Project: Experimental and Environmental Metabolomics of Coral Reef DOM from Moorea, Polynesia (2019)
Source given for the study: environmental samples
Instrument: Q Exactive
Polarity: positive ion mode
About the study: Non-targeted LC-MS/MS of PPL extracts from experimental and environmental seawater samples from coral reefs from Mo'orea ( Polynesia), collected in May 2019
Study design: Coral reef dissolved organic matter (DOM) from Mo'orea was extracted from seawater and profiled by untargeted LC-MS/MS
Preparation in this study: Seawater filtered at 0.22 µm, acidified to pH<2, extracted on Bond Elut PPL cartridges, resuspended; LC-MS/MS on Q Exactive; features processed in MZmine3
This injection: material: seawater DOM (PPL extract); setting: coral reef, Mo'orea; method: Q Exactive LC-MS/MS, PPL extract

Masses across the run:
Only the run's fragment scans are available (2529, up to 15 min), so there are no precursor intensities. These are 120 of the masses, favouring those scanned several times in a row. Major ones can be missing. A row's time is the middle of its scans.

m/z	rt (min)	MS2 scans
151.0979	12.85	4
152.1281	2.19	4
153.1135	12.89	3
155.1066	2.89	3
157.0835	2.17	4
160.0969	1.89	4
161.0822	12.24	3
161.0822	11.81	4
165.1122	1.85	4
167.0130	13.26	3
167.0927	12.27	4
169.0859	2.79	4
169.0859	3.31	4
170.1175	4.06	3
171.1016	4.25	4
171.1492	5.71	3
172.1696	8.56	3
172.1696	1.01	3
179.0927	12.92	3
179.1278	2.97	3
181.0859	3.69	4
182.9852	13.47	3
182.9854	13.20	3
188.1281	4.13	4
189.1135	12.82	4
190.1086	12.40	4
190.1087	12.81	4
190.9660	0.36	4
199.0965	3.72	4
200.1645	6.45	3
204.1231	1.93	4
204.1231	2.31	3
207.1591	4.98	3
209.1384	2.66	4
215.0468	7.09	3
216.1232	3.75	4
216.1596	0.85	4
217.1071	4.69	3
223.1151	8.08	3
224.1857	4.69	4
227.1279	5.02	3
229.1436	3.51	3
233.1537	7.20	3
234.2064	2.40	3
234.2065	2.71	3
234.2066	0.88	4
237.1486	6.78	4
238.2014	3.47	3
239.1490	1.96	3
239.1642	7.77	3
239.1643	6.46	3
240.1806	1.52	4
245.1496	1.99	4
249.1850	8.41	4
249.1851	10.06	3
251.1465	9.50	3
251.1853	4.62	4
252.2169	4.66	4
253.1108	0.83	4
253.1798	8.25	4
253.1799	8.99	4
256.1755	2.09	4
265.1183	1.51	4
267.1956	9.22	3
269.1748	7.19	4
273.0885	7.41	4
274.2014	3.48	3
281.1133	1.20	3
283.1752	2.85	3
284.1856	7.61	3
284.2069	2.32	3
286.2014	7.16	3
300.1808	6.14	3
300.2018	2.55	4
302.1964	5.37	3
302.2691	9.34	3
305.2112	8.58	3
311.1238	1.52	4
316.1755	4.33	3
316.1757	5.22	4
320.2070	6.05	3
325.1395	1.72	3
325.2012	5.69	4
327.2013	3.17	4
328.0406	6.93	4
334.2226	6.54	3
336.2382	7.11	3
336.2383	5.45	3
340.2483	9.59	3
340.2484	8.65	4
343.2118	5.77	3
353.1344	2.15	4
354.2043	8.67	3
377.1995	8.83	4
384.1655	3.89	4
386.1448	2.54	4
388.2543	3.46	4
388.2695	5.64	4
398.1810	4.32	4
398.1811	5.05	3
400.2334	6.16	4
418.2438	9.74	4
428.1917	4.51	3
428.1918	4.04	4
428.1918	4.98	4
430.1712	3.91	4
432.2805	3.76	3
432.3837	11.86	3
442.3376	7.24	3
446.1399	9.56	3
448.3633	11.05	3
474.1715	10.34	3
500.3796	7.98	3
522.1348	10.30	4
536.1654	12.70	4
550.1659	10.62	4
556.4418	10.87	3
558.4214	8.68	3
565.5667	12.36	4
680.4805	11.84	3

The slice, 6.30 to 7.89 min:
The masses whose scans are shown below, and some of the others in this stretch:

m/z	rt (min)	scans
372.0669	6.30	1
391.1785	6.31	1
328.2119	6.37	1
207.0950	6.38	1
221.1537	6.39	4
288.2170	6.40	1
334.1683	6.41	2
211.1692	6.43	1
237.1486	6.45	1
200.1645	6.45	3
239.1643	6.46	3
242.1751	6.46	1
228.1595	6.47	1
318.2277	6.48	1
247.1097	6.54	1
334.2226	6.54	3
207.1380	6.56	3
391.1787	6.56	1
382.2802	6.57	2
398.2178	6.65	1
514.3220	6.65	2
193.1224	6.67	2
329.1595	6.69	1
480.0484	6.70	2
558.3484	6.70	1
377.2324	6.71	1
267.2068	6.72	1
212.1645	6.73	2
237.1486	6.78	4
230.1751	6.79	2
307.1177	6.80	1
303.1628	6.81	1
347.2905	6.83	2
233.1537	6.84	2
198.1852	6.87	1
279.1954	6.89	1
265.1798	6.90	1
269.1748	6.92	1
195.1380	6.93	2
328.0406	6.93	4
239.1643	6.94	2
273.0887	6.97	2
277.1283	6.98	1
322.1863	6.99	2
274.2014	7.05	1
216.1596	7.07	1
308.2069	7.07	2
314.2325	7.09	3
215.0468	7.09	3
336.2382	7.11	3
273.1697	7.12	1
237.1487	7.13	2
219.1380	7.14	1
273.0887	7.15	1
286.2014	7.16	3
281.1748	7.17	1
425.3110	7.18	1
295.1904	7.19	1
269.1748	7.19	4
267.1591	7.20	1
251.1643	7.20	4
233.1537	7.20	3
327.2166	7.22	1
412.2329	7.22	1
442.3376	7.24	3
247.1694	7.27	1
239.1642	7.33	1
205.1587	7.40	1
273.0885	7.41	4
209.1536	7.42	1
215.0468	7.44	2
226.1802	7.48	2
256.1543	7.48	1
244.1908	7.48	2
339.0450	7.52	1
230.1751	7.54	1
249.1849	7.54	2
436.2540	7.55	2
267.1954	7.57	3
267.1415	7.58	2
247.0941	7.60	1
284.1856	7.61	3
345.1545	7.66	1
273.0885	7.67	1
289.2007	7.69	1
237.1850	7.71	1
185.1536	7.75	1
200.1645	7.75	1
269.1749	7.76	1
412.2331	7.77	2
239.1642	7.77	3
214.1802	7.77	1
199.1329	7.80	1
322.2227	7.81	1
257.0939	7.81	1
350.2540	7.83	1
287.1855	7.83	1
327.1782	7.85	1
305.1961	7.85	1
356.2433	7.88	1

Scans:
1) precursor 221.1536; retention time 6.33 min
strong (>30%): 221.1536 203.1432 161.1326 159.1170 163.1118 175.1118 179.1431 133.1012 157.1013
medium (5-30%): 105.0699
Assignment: The ion is C14H21O2+. (p = 0.99).
Annotated peaks:
  105.0699 C8H9+
  133.1012 C10H13+ loss of C4H8O2
  157.1013 C12H13+
  159.1170 C12H15+ loss of C2H6O2
  161.1326 C12H17+ loss of C2H4O2
  163.1118 C11H15O+ loss of C3H6O
  175.1118 C12H15O+ loss of C2H6O
  179.1431 C12H19O+ loss of C2H2O
  203.1432 C14H19O+ loss of H2O
  221.1536 precursor

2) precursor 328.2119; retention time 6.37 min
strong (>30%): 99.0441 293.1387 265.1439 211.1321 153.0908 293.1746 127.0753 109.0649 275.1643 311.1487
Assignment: Likely formula C17H26O5 ([M+NH4]+, ion C17H30NO5+). (p = 0.96).
Annotated peaks:
  99.0441 C5H7O2+
  109.0649 C7H9O+
  127.0753 C7H11O2+
  153.0908 C9H13O2+
  211.1321 C12H19O3+
  265.1439 C15H21O4+
  275.1643 C17H23O3+ loss of 2 H2O + NH3
  293.1746 C17H25O4+ loss of H2O + NH3

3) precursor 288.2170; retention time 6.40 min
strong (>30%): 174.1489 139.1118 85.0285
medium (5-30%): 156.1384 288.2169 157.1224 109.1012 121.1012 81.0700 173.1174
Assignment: The ion is C15H30NO4+. (p = 0.99).
Annotated peaks:
  81.0700 C6H9+
  85.0285 C4H5O2+
  109.1012 C8H13+
  139.1118 C9H15O+
  156.1384 C9H18NO+
  157.1224 C9H17O2+
  173.1174 C9H17O3+
  174.1489 C9H20NO2+
  288.2169 precursor

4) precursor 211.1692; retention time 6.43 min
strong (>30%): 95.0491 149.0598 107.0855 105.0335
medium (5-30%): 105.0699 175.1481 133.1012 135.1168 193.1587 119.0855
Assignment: Likely formula C13H22O2 ([M+H]+, ion C13H23O2+). (p = 0.92).
Annotated peaks:
  95.0491 C6H7O+
  105.0699 C8H9+
  107.0855 C8H11+
  133.1012 C10H13+
  135.1168 C10H15+ loss of C3H8O2
  175.1481 C13H19+ loss of 2 H2O
  193.1587 C13H21O+ loss of H2O

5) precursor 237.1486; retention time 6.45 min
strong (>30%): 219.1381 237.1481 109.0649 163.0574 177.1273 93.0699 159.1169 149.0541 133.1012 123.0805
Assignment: Likely formula C14H20O3 ([M+H]+, ion C14H21O3+). (p = 0.83).
Annotated peaks:
  93.0699 C7H9+
  109.0649 C7H9O+
  123.0805 C8H11O+
  133.1012 C10H13+
  159.1169 C12H15+ loss of C2H6O3
  177.1273 C12H17O+ loss of C2H4O2
  219.1381 C14H19O2+ loss of H2O
  237.1481 precursor
Ranked candidates for C14H20O3 [M+H]+:
  CC(=O)C=C(C)C12OOC(C=C1C)CC2(C)C, p=0.39
  CC(=O)C=C(C)C12OC1(C)C1OC1CC2(C)C, p=0.09
  6-[3-[(E)-5-oxohex-3-enyl]oxiran-2-yl]hex-3-en-2-one, CC(=O)C=CCCC1OC1CCC=CC(C)=O, p=0.07
  something else, p=0.45

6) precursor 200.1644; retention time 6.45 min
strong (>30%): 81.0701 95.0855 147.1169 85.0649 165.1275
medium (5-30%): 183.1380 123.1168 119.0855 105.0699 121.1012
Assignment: The ion is C11H22NO2+. (p = 0.96).
Annotated peaks:
  81.0701 C6H9+
  85.0649 C5H9O+
  95.0855 C7H11+
  105.0699 C8H9+
  119.0855 C9H11+
  123.1168 C9H15+ loss of C2H7NO2
  147.1169 C11H15+ loss of 2 H2O + NH3
  165.1275 C11H17O+ loss of H2O + NH3
  183.1380 C11H19O2+ loss of NH3

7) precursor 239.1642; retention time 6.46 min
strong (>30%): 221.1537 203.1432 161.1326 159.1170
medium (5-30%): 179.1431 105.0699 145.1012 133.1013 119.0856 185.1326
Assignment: Likely formula C14H22O3 ([M+H]+, ion C14H23O3+). (p = 0.73).
Annotated peaks:
  105.0699 C8H9+
  119.0856 C9H11+
  133.1013 C10H13+
  145.1012 C11H13+
  159.1170 C12H15+
  161.1326 C12H17+ loss of C2H6O3
  179.1431 C12H19O+ loss of C2H4O2
  185.1326 C14H17+ loss of 3 H2O
  203.1432 C14H19O+ loss of 2 H2O
  221.1537 C14H21O2+ loss of H2O

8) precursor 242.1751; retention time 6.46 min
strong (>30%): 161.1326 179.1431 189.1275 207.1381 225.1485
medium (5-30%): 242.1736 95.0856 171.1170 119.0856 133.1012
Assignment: The ion is C13H24NO3+. (p = 0.99).
Annotated peaks:
  95.0856 C7H11+
  119.0856 C9H11+
  133.1012 C10H13+
  161.1326 C12H17+
  171.1170 C13H15+
  179.1431 C12H19O+ loss of CH5NO2
  189.1275 C13H17O+ loss of 2 H2O + NH3
  207.1381 C13H19O2+ loss of H2O + NH3
  225.1485 C13H21O3+ loss of NH3
  242.1736 precursor

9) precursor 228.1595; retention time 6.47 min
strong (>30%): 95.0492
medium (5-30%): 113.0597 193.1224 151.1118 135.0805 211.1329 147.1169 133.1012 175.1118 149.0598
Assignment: The ion is C12H22NO3+. (p = 1.00).
Annotated peaks:
  95.0492 C6H7O+
  113.0597 C6H9O2+
  133.1012 C10H13+
  135.0805 C9H11O+
  147.1169 C11H15+
  151.1118 C10H15O+ loss of C2H7NO2
  175.1118 C12H15O+ loss of 2 H2O + NH3
  193.1224 C12H17O2+ loss of H2O + NH3
  211.1329 C12H19O3+ loss of NH3

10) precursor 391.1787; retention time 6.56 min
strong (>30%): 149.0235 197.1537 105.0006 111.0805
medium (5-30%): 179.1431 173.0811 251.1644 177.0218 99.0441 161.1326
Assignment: Small ions: 173.0811 C8H13O4+, 161.1326 C12H17+, 111.0805 C7H11O+, 99.0441 C5H7O2+. Formula candidates: C18H31O7S+ 0.37. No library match.

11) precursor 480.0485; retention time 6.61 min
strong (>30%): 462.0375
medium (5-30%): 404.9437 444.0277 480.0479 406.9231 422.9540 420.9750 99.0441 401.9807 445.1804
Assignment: Mass differences fit H2O to 462.0375, 2 H2O to 444.0277. Small ions: 99.0441 C5H7O2+. Formula candidates: C23H15NO9P+ 0.17. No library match.

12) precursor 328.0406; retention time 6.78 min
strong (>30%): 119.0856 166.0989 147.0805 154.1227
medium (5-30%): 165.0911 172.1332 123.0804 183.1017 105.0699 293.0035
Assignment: Small ions: 123.0804 C8H11O+, 119.0856 C9H11+, 105.0699 C8H9+. Formula candidates: C14H15ClNO4S+ 0.37. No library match.

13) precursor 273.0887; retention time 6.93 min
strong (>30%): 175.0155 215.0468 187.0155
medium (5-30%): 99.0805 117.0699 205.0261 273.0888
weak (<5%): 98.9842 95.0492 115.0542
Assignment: Tentative composition C12H18O5P+. (p = 0.78).
Annotated peaks:
  95.0492 C6H7O+
  98.9842 H4O4P+
  99.0805 C6H11O+
  117.0699 C9H9+
  175.0155 C6H8O4P+ loss of C6H10O
  187.0155 C7H8O4P+ loss of C5H10O
  205.0261 C7H10O5P+ loss of C5H8
  215.0468 C9H12O4P+ loss of C3H6O
  273.0888 precursor

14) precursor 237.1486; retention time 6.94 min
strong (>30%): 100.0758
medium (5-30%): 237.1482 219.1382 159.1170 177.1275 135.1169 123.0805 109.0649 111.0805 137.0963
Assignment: Likely formula C14H20O3 ([M+H]+, ion C14H21O3+). Some main peaks are unassigned, so the spectrum may be mixed.

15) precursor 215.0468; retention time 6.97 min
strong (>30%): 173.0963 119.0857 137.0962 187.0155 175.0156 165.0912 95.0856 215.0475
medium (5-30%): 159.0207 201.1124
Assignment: Tentative composition C9H12O4P+. This scan alone may not settle the call.

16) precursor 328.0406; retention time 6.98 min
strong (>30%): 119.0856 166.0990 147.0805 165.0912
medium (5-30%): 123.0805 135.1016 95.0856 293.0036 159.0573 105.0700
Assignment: Mass differences fit H2O + NH3 to 293.0036. Small ions: 123.0805 C8H11O+, 119.0856 C9H11+, 105.0700 C8H9+, 95.0856 C7H11+. Formula candidates: C14H15ClNO4S+ 0.36. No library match.

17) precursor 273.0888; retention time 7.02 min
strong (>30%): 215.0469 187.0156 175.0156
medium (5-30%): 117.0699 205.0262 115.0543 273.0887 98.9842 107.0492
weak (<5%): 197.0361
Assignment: Tentative composition C12H18O5P+. (p = 0.78).
Annotated peaks:
  98.9842 H4O4P+
  107.0492 C7H7O+
  115.0543 C9H7+
  117.0699 C9H9+
  175.0156 C6H8O4P+ loss of C6H10O
  187.0156 C7H8O4P+ loss of C5H10O
  197.0361 C9H10O3P+ loss of C3H8O2
  205.0262 C7H10O5P+ loss of C5H8
  215.0469 C9H12O4P+ loss of C3H6O
  273.0887 precursor

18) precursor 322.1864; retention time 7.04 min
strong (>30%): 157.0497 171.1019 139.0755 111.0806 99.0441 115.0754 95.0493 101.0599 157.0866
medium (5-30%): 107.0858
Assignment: The ion is C14H28NO7+. This scan alone may not settle the call. (p = 0.96).
Annotated peaks:
  95.0493 C6H7O+
  99.0441 C5H7O2+
  101.0599 C5H9O2+
  107.0858 C8H11+
  111.0806 C7H11O+
  115.0754 C6H11O2+
  139.0755 C8H11O2+
  157.0497 C7H9O4+
  157.0866 C8H13O3+
  171.1019 C9H15O3+

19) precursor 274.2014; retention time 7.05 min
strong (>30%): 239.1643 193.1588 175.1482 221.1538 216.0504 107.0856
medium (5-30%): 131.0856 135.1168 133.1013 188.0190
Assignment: Likely formula C14H24O4 ([M+NH4]+, ion C14H28NO4+). (p = 0.90).
Annotated peaks:
  107.0856 C8H11+
  131.0856 C10H11+
  133.1013 C10H13+
  135.1168 C10H15+
  175.1482 C13H19+
  193.1588 C13H21O+
  221.1538 C14H21O2+ loss of 2 H2O + NH3
  239.1643 C14H23O3+ loss of H2O + NH3

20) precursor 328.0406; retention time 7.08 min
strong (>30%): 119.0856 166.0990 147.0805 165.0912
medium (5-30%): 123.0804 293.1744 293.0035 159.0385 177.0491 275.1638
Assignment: Mass differences fit H2O + NH3 to 293.0035. Small ions: 123.0804 C8H11O+, 119.0856 C9H11+. Formula candidates: C14H15ClNO4S+ 0.29. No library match.

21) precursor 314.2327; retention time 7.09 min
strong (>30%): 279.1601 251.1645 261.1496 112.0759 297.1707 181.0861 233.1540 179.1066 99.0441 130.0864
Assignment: Tentative composition C17H32NO4+. (p = 0.75).
Annotated peaks:
  99.0441 C5H7O2+
  233.1540 C15H21O2+
  251.1645 C15H23O3+

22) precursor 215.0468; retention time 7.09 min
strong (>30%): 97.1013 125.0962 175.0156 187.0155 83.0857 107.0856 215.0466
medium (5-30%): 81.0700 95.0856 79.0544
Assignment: Likely formula C9H11O4P ([M+H]+, ion C9H12O4P+). This scan alone may not settle the call. (p = 0.85).
Annotated peaks:
  79.0544 C6H7+
  81.0700 C6H9+
  83.0857 C6H11+
  95.0856 C7H11+
  107.0856 C8H11+
  175.0156 C6H8O4P+ loss of C3H4
  187.0155 C7H8O4P+ loss of C2H4
  215.0466 precursor

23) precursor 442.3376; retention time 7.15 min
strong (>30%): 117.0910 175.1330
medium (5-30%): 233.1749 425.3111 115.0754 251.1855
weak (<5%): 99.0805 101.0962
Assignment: [M+NH4]+ of C21H44O8, probably PPG (7), CC(O)COC(C)COC(C)COC(C)COC(C)COC(C)COC(C)CO. (p = 0.76).
Annotated peaks:
  99.0805 C6H11O+
  115.0754 C6H11O2+
  117.0910 C6H13O2+
  175.1330 C9H19O3+
  233.1749 C12H25O4+
  251.1855 C12H27O5+
  425.3111 C21H45O8+ loss of NH3
Ranked candidates for C21H44O8 [M+NH4]+:
  PPG (7), CC(O)COC(C)COC(C)COC(C)COC(C)COC(C)COC(C)CO, p=0.76
  CC(O)COCC(C)OCC(C)OCC(C)OCC(C)OCC(C)OCC(C)O, p=0.04
  something else, p=0.20

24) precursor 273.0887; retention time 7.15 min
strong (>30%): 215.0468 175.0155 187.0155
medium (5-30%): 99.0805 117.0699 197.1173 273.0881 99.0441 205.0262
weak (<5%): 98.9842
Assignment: Tentative composition C12H18O5P+. (p = 0.78).
Annotated peaks:
  98.9842 H4O4P+
  99.0441 C5H7O2+
  99.0805 C6H11O+
  117.0699 C9H9+
  175.0155 C6H8O4P+ loss of C6H10O
  187.0155 C7H8O4P+ loss of C5H10O
  205.0262 C7H10O5P+ loss of C5H8
  215.0468 C9H12O4P+ loss of C3H6O
  273.0881 precursor

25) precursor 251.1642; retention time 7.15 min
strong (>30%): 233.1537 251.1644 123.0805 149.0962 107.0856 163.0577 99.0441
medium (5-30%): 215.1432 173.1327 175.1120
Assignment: The ion is C15H23O3+. (p = 1.00).
Annotated peaks:
  99.0441 C5H7O2+
  107.0856 C8H11+
  123.0805 C8H11O+
  149.0962 C10H13O+
  173.1327 C13H17+ loss of C2H6O3
  175.1120 C12H15O+ loss of C3H8O2
  215.1432 C15H19O+ loss of 2 H2O
  233.1537 C15H21O2+ loss of H2O
  251.1644 precursor

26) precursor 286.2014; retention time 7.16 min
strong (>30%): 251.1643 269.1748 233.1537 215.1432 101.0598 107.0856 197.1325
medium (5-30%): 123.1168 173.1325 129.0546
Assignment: Likely formula C15H24O4 ([M+NH4]+, ion C15H28NO4+). (p = 0.98).
Annotated peaks:
  101.0598 C5H9O2+
  107.0856 C8H11+
  123.1168 C9H15+
  129.0546 C6H9O3+
  173.1325 C13H17+
  197.1325 C15H17+
  215.1432 C15H19O+
  233.1537 C15H21O2+ loss of 2 H2O + NH3
  251.1643 C15H23O3+ loss of H2O + NH3
  269.1748 C15H25O4+ loss of NH3

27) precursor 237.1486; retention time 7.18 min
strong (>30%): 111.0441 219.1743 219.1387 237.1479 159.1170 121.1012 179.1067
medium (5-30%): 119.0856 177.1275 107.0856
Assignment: Likely formula C14H20O3 ([M+H]+, ion C14H21O3+). (p = 0.87).
Annotated peaks:
  107.0856 C8H11+
  111.0441 C6H7O2+
  119.0856 C9H11+
  159.1170 C12H15+ loss of C2H6O3
  177.1275 C12H17O+ loss of C2H4O2
  179.1067 C11H15O2+ loss of C3H6O
  219.1387 C14H19O2+ loss of H2O
  237.1479 precursor

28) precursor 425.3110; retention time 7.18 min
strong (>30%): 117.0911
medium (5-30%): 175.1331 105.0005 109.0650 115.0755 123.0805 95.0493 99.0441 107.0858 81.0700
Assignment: Elutes with scan 23, and the two masses fit one molecule, C21H44O8, as [M+NH4]+ there and [M+H]+ here. [M+H]+ of C21H44O8; probably PPG (7), CC(O)COC(C)COC(C)COC(C)COC(C)COC(C)COC(C)CO or a near isomer. (p = 0.79).
Annotated peaks:
  81.0700 C6H9+
  95.0493 C6H7O+
  99.0441 C5H7O2+
  107.0858 C8H11+
  109.0650 C7H9O+
  115.0755 C6H11O2+
  117.0911 C6H13O2+
  123.0805 C8H11O+
  175.1331 C9H19O3+
Ranked candidates for C21H44O8 [M+H]+:
  PPG (7), CC(O)COC(C)COC(C)COC(C)COC(C)COC(C)COC(C)CO, p=0.29
  CC(O)COCC(C)OCC(C)OCC(C)OCC(C)OCC(C)OCC(C)O, p=0.05
  OCCCOCCCOCCCOCCCOCCCOCCCOCCCO, p=0.04
  something else, p=0.62

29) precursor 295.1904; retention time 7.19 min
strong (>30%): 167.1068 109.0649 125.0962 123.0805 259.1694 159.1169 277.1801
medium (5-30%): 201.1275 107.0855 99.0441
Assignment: Likely formula C17H26O4 ([M+H]+, ion C17H27O4+). (p = 0.85).
Annotated peaks:
  99.0441 C5H7O2+
  107.0855 C8H11+
  109.0649 C7H9O+
  123.0805 C8H11O+
  125.0962 C8H13O+
  159.1169 C12H15+
  167.1068 C10H15O2+
  201.1275 C14H17O+
  259.1694 C17H23O2+ loss of 2 H2O
  277.1801 C17H25O3+ loss of H2O

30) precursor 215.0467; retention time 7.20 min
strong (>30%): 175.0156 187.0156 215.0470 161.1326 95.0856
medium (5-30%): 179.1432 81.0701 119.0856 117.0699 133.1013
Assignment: Likely formula C9H11O4P ([M+H]+, ion C9H12O4P+). (p = 0.91).
Annotated peaks:
  81.0701 C6H9+
  95.0856 C7H11+
  117.0699 C9H9+ loss of H3PO4
  119.0856 C9H11+ loss of HO4P
  175.0156 C6H8O4P+ loss of C3H4
  187.0156 C7H8O4P+ loss of C2H4
  215.0470 precursor

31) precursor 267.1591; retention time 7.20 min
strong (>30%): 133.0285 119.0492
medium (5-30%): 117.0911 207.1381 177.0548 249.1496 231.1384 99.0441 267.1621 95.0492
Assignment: The ion is C15H23O4+. (p = 1.00).
Annotated peaks:
  95.0492 C6H7O+
  99.0441 C5H7O2+
  117.0911 C6H13O2+
  119.0492 C8H7O+
  133.0285 C8H5O2+
  207.1381 C13H19O2+ loss of C2H4O2
  231.1384 C15H19O2+ loss of 2 H2O
  249.1496 C15H21O3+ loss of H2O
  267.1621 precursor

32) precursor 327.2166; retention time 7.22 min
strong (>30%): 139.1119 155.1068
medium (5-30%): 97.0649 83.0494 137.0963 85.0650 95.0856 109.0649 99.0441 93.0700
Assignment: Likely formula C18H30O5 ([M+H]+, ion C18H31O5+). (p = 0.86).
Annotated peaks:
  83.0494 C5H7O+
  85.0650 C5H9O+
  93.0700 C7H9+
  95.0856 C7H11+
  97.0649 C6H9O+
  99.0441 C5H7O2+
  109.0649 C7H9O+
  137.0963 C9H13O+
  139.1119 C9H15O+
  155.1068 C9H15O2+

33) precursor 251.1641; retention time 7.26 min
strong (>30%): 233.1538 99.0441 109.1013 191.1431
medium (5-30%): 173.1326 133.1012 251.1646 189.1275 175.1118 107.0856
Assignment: The ion is C15H23O3+. (p = 1.00).
Annotated peaks:
  99.0441 C5H7O2+
  107.0856 C8H11+
  109.1013 C8H13+
  133.1012 C10H13+
  173.1326 C13H17+ loss of C2H6O3
  175.1118 C12H15O+ loss of C3H8O2
  189.1275 C13H17O+ loss of C2H6O2
  191.1431 C13H19O+ loss of C2H4O2
  233.1538 C15H21O2+ loss of H2O
  251.1646 precursor

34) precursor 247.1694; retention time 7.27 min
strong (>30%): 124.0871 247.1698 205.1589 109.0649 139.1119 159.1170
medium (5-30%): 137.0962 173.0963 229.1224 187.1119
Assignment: The ion is C16H23O2+. (p = 0.98).
Annotated peaks:
  109.0649 C7H9O+
  137.0962 C9H13O+
  139.1119 C9H15O+
  159.1170 C12H15+ loss of C4H8O2
  173.0963 C12H13O+ loss of C4H10O
  187.1119 C13H15O+ loss of C3H8O
  205.1589 C14H21O+ loss of C2H2O
  247.1698 precursor

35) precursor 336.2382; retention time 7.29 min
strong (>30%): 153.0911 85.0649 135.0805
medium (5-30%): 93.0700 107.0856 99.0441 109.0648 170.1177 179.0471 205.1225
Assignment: Likely formula C16H30O6 ([M+NH4]+, ion C16H34NO6+). (p = 0.97).
Annotated peaks:
  85.0649 C5H9O+
  93.0700 C7H9+
  99.0441 C5H7O2+
  107.0856 C8H11+
  109.0648 C7H9O+
  135.0805 C9H11O+
  153.0911 C9H13O2+
  170.1177 C9H16NO2+
  205.1225 C13H17O2+

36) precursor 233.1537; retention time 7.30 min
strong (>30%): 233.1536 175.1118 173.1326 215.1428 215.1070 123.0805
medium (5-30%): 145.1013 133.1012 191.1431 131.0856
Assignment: Elutes with scan 26, and together they fit one molecule, C15H24O4, as [M+NH4]+ there and [M+H-2H2O]+ here. The ion is then C15H21O2+.
Annotated peaks:
  123.0805 C8H11O+
  131.0856 C10H11+
  133.1012 C10H13+
  145.1013 C11H13+ loss of C4H8O2
  173.1326 C13H17+ loss of C2H4O2
  175.1118 C12H15O+ loss of C3H6O
  191.1431 C13H19O+ loss of C2H2O
  215.1428 C15H19O+ loss of H2O
  233.1536 precursor

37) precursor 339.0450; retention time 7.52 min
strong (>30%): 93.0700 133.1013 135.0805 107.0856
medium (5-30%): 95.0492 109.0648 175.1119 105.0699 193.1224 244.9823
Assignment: Small ions: 135.0805 C9H11O+, 133.1013 C10H13+, 109.0648 C7H9O+, 107.0856 C8H11+, 105.0699 C8H9+, 95.0492 C6H7O+, 93.0700 C7H9+. No confident formula. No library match.

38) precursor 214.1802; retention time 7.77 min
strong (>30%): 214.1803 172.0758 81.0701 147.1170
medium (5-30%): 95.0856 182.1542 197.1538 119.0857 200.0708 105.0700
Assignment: Likely formula C12H23NO2 ([M+H]+, ion C12H24NO2+). (p = 0.95).
Annotated peaks:
  81.0701 C6H9+
  95.0856 C7H11+
  105.0700 C8H9+
  119.0857 C9H11+
  147.1170 C11H15+
  182.1542 C11H20NO+ loss of CH4O
  197.1538 C12H21O2+ loss of NH3
  214.1803 precursor

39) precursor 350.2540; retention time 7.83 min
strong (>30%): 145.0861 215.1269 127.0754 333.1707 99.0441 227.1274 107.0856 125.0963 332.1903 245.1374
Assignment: Tentative composition C17H36NO6+. (p = 0.56).
Annotated peaks:
  99.0441 C5H7O2+
  107.0856 C8H11+
  125.0963 C8H13O+
  127.0754 C7H11O2+
  145.0861 C7H13O3+

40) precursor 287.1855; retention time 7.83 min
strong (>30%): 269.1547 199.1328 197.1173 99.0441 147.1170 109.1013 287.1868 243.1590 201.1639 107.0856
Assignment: Tentative composition C15H27O5+. (p = 0.84).
Annotated peaks:
  99.0441 C5H7O2+
  107.0856 C8H11+
  109.1013 C8H13+
  147.1170 C11H15+
  197.1173 C11H17O3+ loss of C4H10O2
  199.1328 C11H19O3+ loss of C4H8O2
  243.1590 C13H23O4+ loss of C2H4O
  287.1868 precursor

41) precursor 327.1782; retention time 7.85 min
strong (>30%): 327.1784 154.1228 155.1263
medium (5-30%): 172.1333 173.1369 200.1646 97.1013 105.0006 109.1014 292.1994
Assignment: The ion is C15H28NaO6+. This ion alone may not settle the call. Some main peaks are unassigned, so the spectrum may be mixed.

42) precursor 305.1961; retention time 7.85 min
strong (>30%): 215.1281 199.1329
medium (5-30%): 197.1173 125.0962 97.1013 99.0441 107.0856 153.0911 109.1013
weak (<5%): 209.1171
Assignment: [M+H]+ of C15H28O6; a weak lead is 9-[2-(2-ethoxyethoxy)ethoxy]-9-oxononanoic acid, CCOCCOCCOC(=O)CCCCCCCC(=O)O or something close to it. (p = 0.51).
Annotated peaks:
  97.1013 C7H13+
  99.0441 C5H7O2+
  107.0856 C8H11+
  109.1013 C8H13+
  125.0962 C8H13O+
  153.0911 C9H13O2+
  199.1329 C11H19O3+
  209.1171 C12H17O3+
  215.1281 C11H19O4+ loss of C4H10O2
Ranked candidates for C15H28O6 [M+H]+:
  9-[2-(2-ethoxyethoxy)ethoxy]-9-oxononanoic acid, CCOCCOCCOC(=O)CCCCCCCC(=O)O, p=0.35
  something else, p=0.65

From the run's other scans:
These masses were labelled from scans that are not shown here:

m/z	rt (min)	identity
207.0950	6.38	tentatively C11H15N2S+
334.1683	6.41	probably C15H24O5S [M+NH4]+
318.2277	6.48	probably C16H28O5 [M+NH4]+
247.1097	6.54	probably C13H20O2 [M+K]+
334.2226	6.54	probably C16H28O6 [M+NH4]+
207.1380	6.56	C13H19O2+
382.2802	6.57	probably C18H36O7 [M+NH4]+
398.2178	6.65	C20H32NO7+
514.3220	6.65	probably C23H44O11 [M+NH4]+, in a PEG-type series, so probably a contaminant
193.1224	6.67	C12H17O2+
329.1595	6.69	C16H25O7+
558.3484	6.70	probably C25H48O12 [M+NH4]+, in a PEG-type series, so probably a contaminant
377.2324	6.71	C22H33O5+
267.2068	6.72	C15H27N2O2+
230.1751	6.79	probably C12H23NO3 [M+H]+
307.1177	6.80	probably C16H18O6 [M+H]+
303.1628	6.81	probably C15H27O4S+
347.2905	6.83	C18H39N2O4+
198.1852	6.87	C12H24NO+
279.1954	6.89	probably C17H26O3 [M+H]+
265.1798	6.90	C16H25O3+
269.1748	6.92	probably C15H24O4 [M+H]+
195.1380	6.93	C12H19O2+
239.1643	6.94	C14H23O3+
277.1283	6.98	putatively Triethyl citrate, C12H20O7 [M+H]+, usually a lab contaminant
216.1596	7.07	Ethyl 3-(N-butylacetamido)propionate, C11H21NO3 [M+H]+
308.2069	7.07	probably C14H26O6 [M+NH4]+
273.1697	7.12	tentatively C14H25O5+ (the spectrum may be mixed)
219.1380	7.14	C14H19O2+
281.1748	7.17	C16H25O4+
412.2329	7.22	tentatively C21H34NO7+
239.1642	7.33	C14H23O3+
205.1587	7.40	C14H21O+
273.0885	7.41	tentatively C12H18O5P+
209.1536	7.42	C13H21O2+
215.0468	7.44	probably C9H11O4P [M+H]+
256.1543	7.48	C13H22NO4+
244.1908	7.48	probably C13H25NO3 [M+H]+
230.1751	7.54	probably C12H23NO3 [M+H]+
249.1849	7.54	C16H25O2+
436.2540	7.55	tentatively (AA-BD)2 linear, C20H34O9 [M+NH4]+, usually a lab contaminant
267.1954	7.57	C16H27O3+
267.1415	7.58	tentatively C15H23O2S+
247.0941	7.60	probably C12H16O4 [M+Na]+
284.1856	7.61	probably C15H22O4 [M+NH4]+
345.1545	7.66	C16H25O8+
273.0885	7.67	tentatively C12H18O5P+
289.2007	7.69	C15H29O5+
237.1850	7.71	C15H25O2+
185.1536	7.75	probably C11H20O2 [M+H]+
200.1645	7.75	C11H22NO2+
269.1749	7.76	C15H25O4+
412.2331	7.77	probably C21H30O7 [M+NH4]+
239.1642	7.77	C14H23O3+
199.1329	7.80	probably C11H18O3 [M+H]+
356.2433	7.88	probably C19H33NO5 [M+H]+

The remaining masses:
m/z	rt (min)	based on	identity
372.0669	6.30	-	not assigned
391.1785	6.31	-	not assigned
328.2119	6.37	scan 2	probably C17H26O5 [M+NH4]+
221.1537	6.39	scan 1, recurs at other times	C14H21O2+ (perhaps background, or a peak's tail)
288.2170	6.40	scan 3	C15H30NO4+
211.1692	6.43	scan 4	probably C13H22O2 [M+H]+
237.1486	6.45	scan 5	probably C14H20O3 [M+H]+
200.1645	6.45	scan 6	C11H22NO2+
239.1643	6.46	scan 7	probably C14H22O3 [M+H]+
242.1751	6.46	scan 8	C13H24NO3+
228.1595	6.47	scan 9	C12H22NO3+
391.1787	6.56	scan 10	not assigned
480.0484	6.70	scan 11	not assigned
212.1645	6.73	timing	probably [M+H-H2O]+ of the molecule that gives 230.1751 (C12H23NO3)
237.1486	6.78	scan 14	probably C14H20O3 [M+H]+ (the spectrum may be mixed)
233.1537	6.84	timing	probably [M+H-2H2O]+ of the molecule that gives 269.1748 (C15H24O4)
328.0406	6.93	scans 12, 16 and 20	not assigned
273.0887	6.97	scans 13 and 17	tentatively C12H18O5P+
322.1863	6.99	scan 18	probably C14H28NO7+
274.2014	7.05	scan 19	probably C14H24O4 [M+NH4]+
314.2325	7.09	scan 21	tentatively C17H32NO4+
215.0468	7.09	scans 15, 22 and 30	probably C9H11O4P [M+H]+
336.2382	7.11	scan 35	probably C16H30O6 [M+NH4]+
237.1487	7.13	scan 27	probably C14H20O3 [M+H]+
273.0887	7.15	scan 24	tentatively C12H18O5P+
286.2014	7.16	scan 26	probably C15H24O4 [M+NH4]+
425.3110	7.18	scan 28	likely PPG (7) or an isomer, C21H44O8 [M+H]+, usually a lab contaminant
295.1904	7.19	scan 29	probably C17H26O4 [M+H]+
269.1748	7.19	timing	probably [M+H]+ of the molecule that gives 286.2014 (C15H24O4)
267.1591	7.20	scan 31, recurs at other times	C15H23O4+ (perhaps background, or a peak's tail)
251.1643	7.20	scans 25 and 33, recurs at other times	C15H23O3+ (perhaps background, or a peak's tail)
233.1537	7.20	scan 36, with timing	probably [M+H-2H2O]+ of the molecule that gives 286.2014 (C15H24O4)
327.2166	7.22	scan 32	probably C18H30O5 [M+H]+
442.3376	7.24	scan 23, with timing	probably [M+NH4]+ of the molecule that gives 425.3110 (likely PPG (7) or an isomer), usually a lab contaminant
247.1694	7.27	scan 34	C16H23O2+
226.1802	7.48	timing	probably [M+H-H2O]+ of the molecule that gives 244.1908 (C13H25NO3)
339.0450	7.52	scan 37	not assigned
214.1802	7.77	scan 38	probably C12H23NO2 [M+H]+
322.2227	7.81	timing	probably [M+NH4]+ of the molecule that gives 305.1961 (C15H28O6)
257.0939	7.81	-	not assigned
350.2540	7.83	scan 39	tentatively C17H36NO6+
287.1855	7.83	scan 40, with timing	probably [M+H-H2O]+ of the molecule that gives 305.1961 (C15H28O6)
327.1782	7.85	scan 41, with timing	probably [M+Na]+ of the molecule that gives 305.1961 (C15H28O6)
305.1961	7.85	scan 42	tentatively 9-[2-(2-ethoxyethoxy)ethoxy]-9-oxononanoic acid or an isomer, C15H28O6 [M+H]+

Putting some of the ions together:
- At 6.79 min, 2 masses probably come from one molecule, C12H23NO3: 230.1751 [M+H]+ and 212.1645 [M+H-H2O]+.
- At 6.92 min, 2 masses probably come from one molecule, C15H24O4: 269.1748 [M+H]+ and 233.1537 [M+H-2H2O]+.
- At 7.16 min, 3 masses probably come from one molecule, C15H24O4: 286.2014 [M+NH4]+, 269.1748 [M+H]+ and 233.1537 [M+H-2H2O]+.
- At 7.18 min, 2 masses probably come from one molecule, likely PPG (7) or an isomer (C21H44O8), usually a lab contaminant: 425.3110 [M+H]+ and 442.3376 [M+NH4]+.
- At 7.48 min, 2 masses probably come from one molecule, C13H25NO3: 244.1908 [M+H]+ and 226.1802 [M+H-H2O]+.
- At 7.85 min, 4 masses probably come from one molecule, tentatively 9-[2-(2-ethoxyethoxy)ethoxy]-9-oxononanoic acid or an isomer (C15H28O6): 305.1961 [M+H]+, 327.1782 [M+Na]+, 322.2227 [M+NH4]+ and 287.1855 [M+H-H2O]+.